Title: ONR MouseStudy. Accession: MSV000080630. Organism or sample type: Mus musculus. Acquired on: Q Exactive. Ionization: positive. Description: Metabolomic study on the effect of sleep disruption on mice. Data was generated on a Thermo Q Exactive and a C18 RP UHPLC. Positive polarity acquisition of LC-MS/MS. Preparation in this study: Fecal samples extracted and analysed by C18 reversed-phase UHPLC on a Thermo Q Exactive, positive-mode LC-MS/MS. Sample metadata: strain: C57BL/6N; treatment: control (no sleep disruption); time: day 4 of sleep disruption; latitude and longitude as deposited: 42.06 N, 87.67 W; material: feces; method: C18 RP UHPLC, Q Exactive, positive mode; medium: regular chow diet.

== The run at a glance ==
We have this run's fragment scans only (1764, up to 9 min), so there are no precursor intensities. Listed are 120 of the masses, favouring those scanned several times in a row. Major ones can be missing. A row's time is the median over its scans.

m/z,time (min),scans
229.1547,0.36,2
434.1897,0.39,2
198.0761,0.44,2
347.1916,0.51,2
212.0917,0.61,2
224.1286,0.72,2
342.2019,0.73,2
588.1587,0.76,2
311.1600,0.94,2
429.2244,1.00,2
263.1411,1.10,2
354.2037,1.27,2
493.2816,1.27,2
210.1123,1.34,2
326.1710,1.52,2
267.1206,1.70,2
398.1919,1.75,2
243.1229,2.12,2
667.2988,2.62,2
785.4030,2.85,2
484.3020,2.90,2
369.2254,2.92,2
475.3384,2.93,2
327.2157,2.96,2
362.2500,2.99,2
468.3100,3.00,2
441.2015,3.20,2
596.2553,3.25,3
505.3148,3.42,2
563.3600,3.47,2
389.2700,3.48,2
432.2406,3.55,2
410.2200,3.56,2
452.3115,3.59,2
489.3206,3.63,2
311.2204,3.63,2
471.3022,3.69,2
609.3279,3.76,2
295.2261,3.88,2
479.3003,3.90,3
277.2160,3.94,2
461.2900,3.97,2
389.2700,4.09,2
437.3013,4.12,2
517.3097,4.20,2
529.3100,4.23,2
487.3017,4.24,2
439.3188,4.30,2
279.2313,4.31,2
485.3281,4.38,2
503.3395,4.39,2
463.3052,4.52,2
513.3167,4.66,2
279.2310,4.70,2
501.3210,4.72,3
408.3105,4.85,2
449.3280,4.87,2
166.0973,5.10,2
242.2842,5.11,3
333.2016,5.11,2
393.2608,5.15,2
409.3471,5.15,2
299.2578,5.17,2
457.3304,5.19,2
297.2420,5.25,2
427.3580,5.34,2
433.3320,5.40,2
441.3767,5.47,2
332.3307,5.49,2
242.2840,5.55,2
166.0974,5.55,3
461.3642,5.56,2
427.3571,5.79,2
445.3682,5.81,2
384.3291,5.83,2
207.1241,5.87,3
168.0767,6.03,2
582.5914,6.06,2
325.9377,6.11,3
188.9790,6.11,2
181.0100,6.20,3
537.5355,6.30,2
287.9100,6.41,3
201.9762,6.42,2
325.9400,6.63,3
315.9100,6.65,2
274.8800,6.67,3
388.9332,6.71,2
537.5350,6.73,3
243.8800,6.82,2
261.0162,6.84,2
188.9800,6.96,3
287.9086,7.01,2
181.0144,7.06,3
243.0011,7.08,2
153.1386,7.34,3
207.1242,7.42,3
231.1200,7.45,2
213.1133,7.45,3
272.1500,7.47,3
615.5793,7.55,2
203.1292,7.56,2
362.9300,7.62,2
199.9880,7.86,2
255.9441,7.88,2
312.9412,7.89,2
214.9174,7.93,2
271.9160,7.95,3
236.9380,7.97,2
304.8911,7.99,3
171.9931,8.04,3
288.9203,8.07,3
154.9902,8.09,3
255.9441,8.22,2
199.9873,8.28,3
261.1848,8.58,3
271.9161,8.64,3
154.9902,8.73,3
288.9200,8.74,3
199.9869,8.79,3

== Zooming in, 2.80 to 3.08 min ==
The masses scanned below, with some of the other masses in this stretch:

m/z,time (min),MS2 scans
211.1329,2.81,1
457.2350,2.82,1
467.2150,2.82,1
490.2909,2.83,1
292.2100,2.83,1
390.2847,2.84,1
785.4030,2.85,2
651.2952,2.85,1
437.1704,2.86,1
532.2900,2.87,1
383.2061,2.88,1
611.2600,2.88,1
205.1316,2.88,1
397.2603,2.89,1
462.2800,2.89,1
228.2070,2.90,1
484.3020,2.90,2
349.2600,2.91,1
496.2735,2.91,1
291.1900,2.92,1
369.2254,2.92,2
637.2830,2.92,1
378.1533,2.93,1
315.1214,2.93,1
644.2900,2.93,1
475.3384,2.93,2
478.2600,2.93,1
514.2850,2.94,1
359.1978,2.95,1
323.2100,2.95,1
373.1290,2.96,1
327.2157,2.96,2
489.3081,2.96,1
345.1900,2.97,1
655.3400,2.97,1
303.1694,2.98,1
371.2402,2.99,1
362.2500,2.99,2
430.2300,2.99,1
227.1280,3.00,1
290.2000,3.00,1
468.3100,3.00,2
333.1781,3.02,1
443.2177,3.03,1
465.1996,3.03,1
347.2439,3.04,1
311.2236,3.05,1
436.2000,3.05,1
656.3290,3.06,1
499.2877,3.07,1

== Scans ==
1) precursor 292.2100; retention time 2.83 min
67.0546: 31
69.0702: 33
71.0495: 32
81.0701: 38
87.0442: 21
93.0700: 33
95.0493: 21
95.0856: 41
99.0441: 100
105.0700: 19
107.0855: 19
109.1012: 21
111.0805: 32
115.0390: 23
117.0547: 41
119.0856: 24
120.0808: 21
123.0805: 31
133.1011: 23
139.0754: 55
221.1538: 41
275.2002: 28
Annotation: Ion formula C14H30NO5+; adduct and structure open.

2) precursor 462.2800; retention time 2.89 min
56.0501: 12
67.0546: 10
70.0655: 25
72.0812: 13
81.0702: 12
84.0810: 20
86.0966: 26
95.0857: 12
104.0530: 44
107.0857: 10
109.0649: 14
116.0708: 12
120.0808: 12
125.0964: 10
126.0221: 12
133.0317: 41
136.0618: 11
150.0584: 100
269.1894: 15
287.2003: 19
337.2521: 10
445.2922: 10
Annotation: Fragments with one fitting formula: 116.0708 C5H10NO2+, 86.0966 C5H12N+, 84.0810 C5H10N+, 72.0812 C4H10N+, 70.0655 C4H8N+. Often a marker: 86.0966 (leucine or isoleucine immonium), 84.0810 (lysine or pipecolate immonium), 70.0655 (proline immonium); isomers are possible. No confident formula. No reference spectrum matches.

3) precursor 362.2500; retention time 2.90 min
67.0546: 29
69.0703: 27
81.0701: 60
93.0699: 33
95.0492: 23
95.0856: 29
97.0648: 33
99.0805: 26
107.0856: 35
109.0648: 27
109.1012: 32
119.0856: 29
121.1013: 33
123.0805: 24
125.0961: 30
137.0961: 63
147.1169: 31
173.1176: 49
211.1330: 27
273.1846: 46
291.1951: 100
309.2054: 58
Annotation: Fragments with one fitting formula: 147.1169 C11H15+, 109.1012 C8H13+, 107.0856 C8H11+, 93.0699 C7H9+, 81.0701 C6H9+. No confident formula. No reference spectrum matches.

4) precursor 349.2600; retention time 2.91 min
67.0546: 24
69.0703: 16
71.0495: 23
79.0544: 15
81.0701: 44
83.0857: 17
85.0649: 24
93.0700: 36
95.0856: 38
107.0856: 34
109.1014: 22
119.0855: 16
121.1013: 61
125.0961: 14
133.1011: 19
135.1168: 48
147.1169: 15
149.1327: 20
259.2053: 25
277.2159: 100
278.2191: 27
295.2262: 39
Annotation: Fragments with one fitting formula: 135.1168 C10H15+, 107.0856 C8H11+, 95.0856 C7H11+, 93.0700 C7H9+, 81.0701 C6H9+. No confident formula. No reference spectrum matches.

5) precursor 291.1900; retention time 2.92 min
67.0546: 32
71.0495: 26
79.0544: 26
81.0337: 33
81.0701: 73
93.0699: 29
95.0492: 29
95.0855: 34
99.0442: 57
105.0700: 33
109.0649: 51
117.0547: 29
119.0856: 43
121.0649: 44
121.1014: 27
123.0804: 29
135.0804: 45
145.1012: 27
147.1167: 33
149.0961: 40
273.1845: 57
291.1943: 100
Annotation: Fragments with one fitting formula: 147.1167 C11H15+, 119.0856 C9H11+, 105.0700 C8H9+, 95.0855 C7H11+, 81.0701 C6H9+. No confident formula. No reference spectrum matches.

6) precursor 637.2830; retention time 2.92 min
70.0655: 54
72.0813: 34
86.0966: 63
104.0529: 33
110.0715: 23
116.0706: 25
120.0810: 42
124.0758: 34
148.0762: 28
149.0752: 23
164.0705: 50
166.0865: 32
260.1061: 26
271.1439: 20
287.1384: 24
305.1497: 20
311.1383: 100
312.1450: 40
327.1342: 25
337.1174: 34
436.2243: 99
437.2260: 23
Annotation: Best ion formula, uncertain: C33H41N4O9+. This scan alone may not settle the call.

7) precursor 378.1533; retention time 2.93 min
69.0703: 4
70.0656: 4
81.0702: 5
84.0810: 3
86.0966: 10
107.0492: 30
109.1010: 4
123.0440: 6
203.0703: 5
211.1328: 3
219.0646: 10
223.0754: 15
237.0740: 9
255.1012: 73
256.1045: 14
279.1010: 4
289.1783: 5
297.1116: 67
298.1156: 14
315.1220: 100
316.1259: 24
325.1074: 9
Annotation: Likely formula C19H20O7 ([M+NH4]+, ion C19H24NO7+). This scan alone may not settle the call.

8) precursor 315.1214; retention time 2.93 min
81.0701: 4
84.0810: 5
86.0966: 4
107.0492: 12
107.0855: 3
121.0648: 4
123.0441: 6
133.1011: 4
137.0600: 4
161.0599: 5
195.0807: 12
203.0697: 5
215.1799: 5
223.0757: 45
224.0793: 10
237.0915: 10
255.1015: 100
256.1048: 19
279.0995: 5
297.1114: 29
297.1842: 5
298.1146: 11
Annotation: Precursor loses H2O to 297.1114, C2H4O2 to 255.1015. Best ion formula, uncertain: C18H19O5+. This scan alone may not settle the call.

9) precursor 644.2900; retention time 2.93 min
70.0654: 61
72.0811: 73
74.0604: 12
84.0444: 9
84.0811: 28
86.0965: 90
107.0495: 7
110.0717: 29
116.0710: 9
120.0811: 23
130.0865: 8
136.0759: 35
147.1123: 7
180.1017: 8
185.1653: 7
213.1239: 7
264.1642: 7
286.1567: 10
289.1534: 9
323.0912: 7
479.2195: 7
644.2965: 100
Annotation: Fragments with one fitting formula: 120.0811 C8H10N+, 86.0965 C5H12N+, 84.0811 C5H10N+, 72.0811 C4H10N+, 70.0654 C4H8N+. Often a marker: 120.0811 (phenylalanine immonium), 86.0965 (leucine or isoleucine immonium), 84.0811 (lysine or pipecolate immonium); isomers are possible. No confident formula. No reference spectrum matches.

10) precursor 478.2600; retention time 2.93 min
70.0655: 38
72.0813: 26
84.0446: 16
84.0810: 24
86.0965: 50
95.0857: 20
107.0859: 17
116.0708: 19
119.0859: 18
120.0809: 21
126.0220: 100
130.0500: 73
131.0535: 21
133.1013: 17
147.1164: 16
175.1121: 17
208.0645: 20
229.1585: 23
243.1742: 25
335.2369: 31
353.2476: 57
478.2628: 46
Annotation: Best ion formula, uncertain: C26H40NO5S+. Possibly formed in the source.

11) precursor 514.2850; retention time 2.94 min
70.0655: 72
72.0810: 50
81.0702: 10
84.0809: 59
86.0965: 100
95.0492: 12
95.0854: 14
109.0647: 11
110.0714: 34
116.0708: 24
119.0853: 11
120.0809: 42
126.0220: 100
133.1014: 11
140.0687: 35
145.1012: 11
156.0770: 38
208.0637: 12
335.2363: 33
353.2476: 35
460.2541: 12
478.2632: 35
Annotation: Precursor loses 2 H2O to 478.2632, 3 H2O to 460.2541. Best ion formula, uncertain: C26H44NO7S+. This scan alone may not settle the call.

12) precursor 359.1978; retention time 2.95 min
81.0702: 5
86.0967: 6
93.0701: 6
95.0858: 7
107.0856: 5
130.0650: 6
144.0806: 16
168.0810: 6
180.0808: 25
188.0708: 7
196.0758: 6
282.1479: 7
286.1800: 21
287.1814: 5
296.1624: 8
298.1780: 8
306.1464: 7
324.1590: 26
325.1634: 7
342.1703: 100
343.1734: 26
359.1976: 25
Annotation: Precursor loses NH3 to 342.1703. Likely formula C20H26N2O4 ([M+H]+, ion C20H27N2O4+).
Structure candidates for C20H26N2O4 [M+H]+, most likely first: 0.17 O=C(O)CCCCCCCC1NC(C(=O)O)Cc2c1[nH]c1ccccc21 (in silico) | 0.83 something else

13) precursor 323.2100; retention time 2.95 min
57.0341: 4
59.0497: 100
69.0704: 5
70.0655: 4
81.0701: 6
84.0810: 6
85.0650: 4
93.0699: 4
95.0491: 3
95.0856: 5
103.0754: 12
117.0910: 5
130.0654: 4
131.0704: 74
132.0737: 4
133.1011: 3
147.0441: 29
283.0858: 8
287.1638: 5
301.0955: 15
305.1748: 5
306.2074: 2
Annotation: Fragments with one fitting formula: 95.0856 C7H11+, 84.0810 C5H10N+, 81.0701 C6H9+, 59.0497 C3H7O+. No confident formula. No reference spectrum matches.

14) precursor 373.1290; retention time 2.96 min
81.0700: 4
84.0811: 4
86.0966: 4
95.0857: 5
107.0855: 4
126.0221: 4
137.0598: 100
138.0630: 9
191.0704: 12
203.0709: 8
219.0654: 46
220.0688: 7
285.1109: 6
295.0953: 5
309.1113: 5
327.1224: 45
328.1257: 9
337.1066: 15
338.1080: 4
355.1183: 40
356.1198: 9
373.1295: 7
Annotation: Precursor loses H2O to 355.1183, 2 H2O to 337.1066, CH2O2 to 327.1224. Likely formula C20H20O7 ([M+H]+, ion C20H21O7+).

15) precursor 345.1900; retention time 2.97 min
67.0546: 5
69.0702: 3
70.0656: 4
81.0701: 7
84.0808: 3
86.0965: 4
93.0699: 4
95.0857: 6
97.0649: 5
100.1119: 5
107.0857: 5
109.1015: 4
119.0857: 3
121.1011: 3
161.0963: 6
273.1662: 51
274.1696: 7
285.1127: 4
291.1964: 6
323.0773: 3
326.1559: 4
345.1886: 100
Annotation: Fragments with one fitting formula: 107.0857 C8H11+, 100.1119 C6H14N+, 95.0857 C7H11+, 81.0701 C6H9+, 67.0546 C5H7+. No confident formula. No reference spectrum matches.

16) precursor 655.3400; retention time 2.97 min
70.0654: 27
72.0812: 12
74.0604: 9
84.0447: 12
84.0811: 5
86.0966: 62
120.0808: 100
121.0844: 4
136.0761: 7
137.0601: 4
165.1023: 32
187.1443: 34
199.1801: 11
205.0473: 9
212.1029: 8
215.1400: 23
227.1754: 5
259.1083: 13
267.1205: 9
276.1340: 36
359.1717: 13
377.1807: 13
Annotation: Likely formula C33H46N6O8 ([M+H]+, ion C33H47N6O8+).

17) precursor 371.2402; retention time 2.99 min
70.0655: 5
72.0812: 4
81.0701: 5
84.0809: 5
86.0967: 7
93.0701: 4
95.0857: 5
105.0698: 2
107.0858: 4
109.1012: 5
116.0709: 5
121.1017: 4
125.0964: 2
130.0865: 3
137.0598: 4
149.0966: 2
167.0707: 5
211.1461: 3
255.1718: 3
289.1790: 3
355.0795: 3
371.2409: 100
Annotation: Fragments with one fitting formula: 109.1012 C8H13+, 95.0857 C7H11+, 86.0967 C5H12N+, 84.0809 C5H10N+, 70.0655 C4H8N+. Often a marker: 86.0967 (leucine or isoleucine immonium), 84.0809 (lysine or pipecolate immonium), 70.0655 (proline immonium); isomers are possible. No confident formula. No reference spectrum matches.

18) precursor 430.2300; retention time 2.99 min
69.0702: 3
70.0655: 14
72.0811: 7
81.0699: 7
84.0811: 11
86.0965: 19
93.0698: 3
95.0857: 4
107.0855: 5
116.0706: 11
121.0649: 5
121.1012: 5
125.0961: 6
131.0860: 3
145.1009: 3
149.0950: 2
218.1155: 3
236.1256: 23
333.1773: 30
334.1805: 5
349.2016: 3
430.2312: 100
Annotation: Best ion formula, uncertain: C18H32N5O7+. The call may need more than this one scan.

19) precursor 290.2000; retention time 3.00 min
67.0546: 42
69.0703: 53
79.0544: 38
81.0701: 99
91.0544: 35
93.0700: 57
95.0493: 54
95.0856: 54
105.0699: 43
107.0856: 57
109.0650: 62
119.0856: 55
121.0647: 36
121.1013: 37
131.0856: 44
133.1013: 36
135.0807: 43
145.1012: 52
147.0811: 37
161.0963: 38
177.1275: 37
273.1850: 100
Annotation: Fragments with one fitting formula: 95.0856 C7H11+, 81.0701 C6H9+, 79.0544 C6H7+, 69.0703 C5H9+, 67.0546 C5H7+. No confident formula. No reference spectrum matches.

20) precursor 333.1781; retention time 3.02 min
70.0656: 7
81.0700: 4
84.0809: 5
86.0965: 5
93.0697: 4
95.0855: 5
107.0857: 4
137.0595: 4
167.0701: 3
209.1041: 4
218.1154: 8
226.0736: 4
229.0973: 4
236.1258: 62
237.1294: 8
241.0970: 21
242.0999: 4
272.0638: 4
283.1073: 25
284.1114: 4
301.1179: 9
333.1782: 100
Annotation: Likely formula C16H26N2O4 ([M+Na]+, ion C16H26N2NaO4+).

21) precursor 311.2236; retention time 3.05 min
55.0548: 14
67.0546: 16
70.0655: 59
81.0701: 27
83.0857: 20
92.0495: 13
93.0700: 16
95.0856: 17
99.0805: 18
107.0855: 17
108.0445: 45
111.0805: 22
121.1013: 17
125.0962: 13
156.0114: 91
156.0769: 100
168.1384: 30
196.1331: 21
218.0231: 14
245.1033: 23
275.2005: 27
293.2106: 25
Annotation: Fragments with one fitting formula: 107.0855 C8H11+, 95.0856 C7H11+, 83.0857 C6H11+, 81.0701 C6H9+, 70.0655 C4H8N+. Often a marker: 70.0655 (proline immonium); isomers are possible. No confident formula. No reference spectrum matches.

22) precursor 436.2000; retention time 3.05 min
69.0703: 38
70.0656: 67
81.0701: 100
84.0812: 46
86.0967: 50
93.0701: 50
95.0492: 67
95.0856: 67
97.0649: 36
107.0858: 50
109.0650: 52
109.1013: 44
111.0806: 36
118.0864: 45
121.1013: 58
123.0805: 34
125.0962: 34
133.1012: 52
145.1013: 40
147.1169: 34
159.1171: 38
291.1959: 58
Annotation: Fragments with one fitting formula: 133.1012 C10H13+, 107.0858 C8H11+, 95.0856 C7H11+, 81.0701 C6H9+, 70.0656 C4H8N+. Often a marker: 70.0656 (proline immonium); isomers are possible. Candidate ion formulas, none certain: C19H34NO8S+, score 0.27. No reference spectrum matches.

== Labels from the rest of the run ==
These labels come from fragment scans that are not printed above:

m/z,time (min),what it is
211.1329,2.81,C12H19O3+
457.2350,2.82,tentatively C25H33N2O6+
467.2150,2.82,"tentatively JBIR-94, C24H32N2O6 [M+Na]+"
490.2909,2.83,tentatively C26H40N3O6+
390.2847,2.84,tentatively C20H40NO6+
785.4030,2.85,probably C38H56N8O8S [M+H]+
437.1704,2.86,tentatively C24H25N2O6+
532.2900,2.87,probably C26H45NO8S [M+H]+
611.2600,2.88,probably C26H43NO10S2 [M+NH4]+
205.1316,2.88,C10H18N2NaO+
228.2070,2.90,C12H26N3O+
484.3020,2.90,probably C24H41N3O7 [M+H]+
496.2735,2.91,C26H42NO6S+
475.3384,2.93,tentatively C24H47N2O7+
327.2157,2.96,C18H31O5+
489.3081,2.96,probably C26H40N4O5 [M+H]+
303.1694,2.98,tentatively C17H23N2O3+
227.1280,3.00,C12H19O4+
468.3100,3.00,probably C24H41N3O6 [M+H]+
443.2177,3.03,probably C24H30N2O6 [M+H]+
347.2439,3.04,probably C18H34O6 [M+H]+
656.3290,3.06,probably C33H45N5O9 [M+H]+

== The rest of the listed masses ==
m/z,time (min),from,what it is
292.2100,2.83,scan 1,C14H30NO5+
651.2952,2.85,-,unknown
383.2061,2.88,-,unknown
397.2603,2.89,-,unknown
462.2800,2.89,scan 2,unknown
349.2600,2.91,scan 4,unknown
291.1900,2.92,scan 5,unknown
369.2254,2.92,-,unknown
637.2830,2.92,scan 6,tentatively C33H41N4O9+
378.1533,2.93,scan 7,probably C19H20O7 [M+NH4]+
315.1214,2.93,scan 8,tentatively C18H19O5+
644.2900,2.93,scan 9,unknown
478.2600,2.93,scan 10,tentatively C26H40NO5S+
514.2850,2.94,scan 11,tentatively C26H44NO7S+
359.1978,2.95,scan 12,probably C20H26N2O4 [M+H]+
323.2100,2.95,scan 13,unknown
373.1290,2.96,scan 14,probably C20H20O7 [M+H]+
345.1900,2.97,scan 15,unknown
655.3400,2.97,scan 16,probably C33H46N6O8 [M+H]+
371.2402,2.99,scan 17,unknown
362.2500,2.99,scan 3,unknown
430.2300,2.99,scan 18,tentatively C18H32N5O7+
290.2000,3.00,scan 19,unknown
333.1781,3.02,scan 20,probably C16H26N2O4 [M+Na]+
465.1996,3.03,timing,probably [M+Na]+ of the molecule that gives 443.2177 (C24H30N2O6)
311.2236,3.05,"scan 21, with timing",probably [M+H-2H2O]+ of the molecule that gives 347.2439 (C18H34O6)
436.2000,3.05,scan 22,unknown
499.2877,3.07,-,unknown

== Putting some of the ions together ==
- At 3.03 min, 2 masses probably come from one molecule, C24H30N2O6: 443.2177 [M+H]+ and 465.1996 [M+Na]+.
- At 3.04 min, 2 masses probably come from one molecule, C18H34O6: 347.2439 [M+H]+ and 311.2236 [M+H-2H2O]+.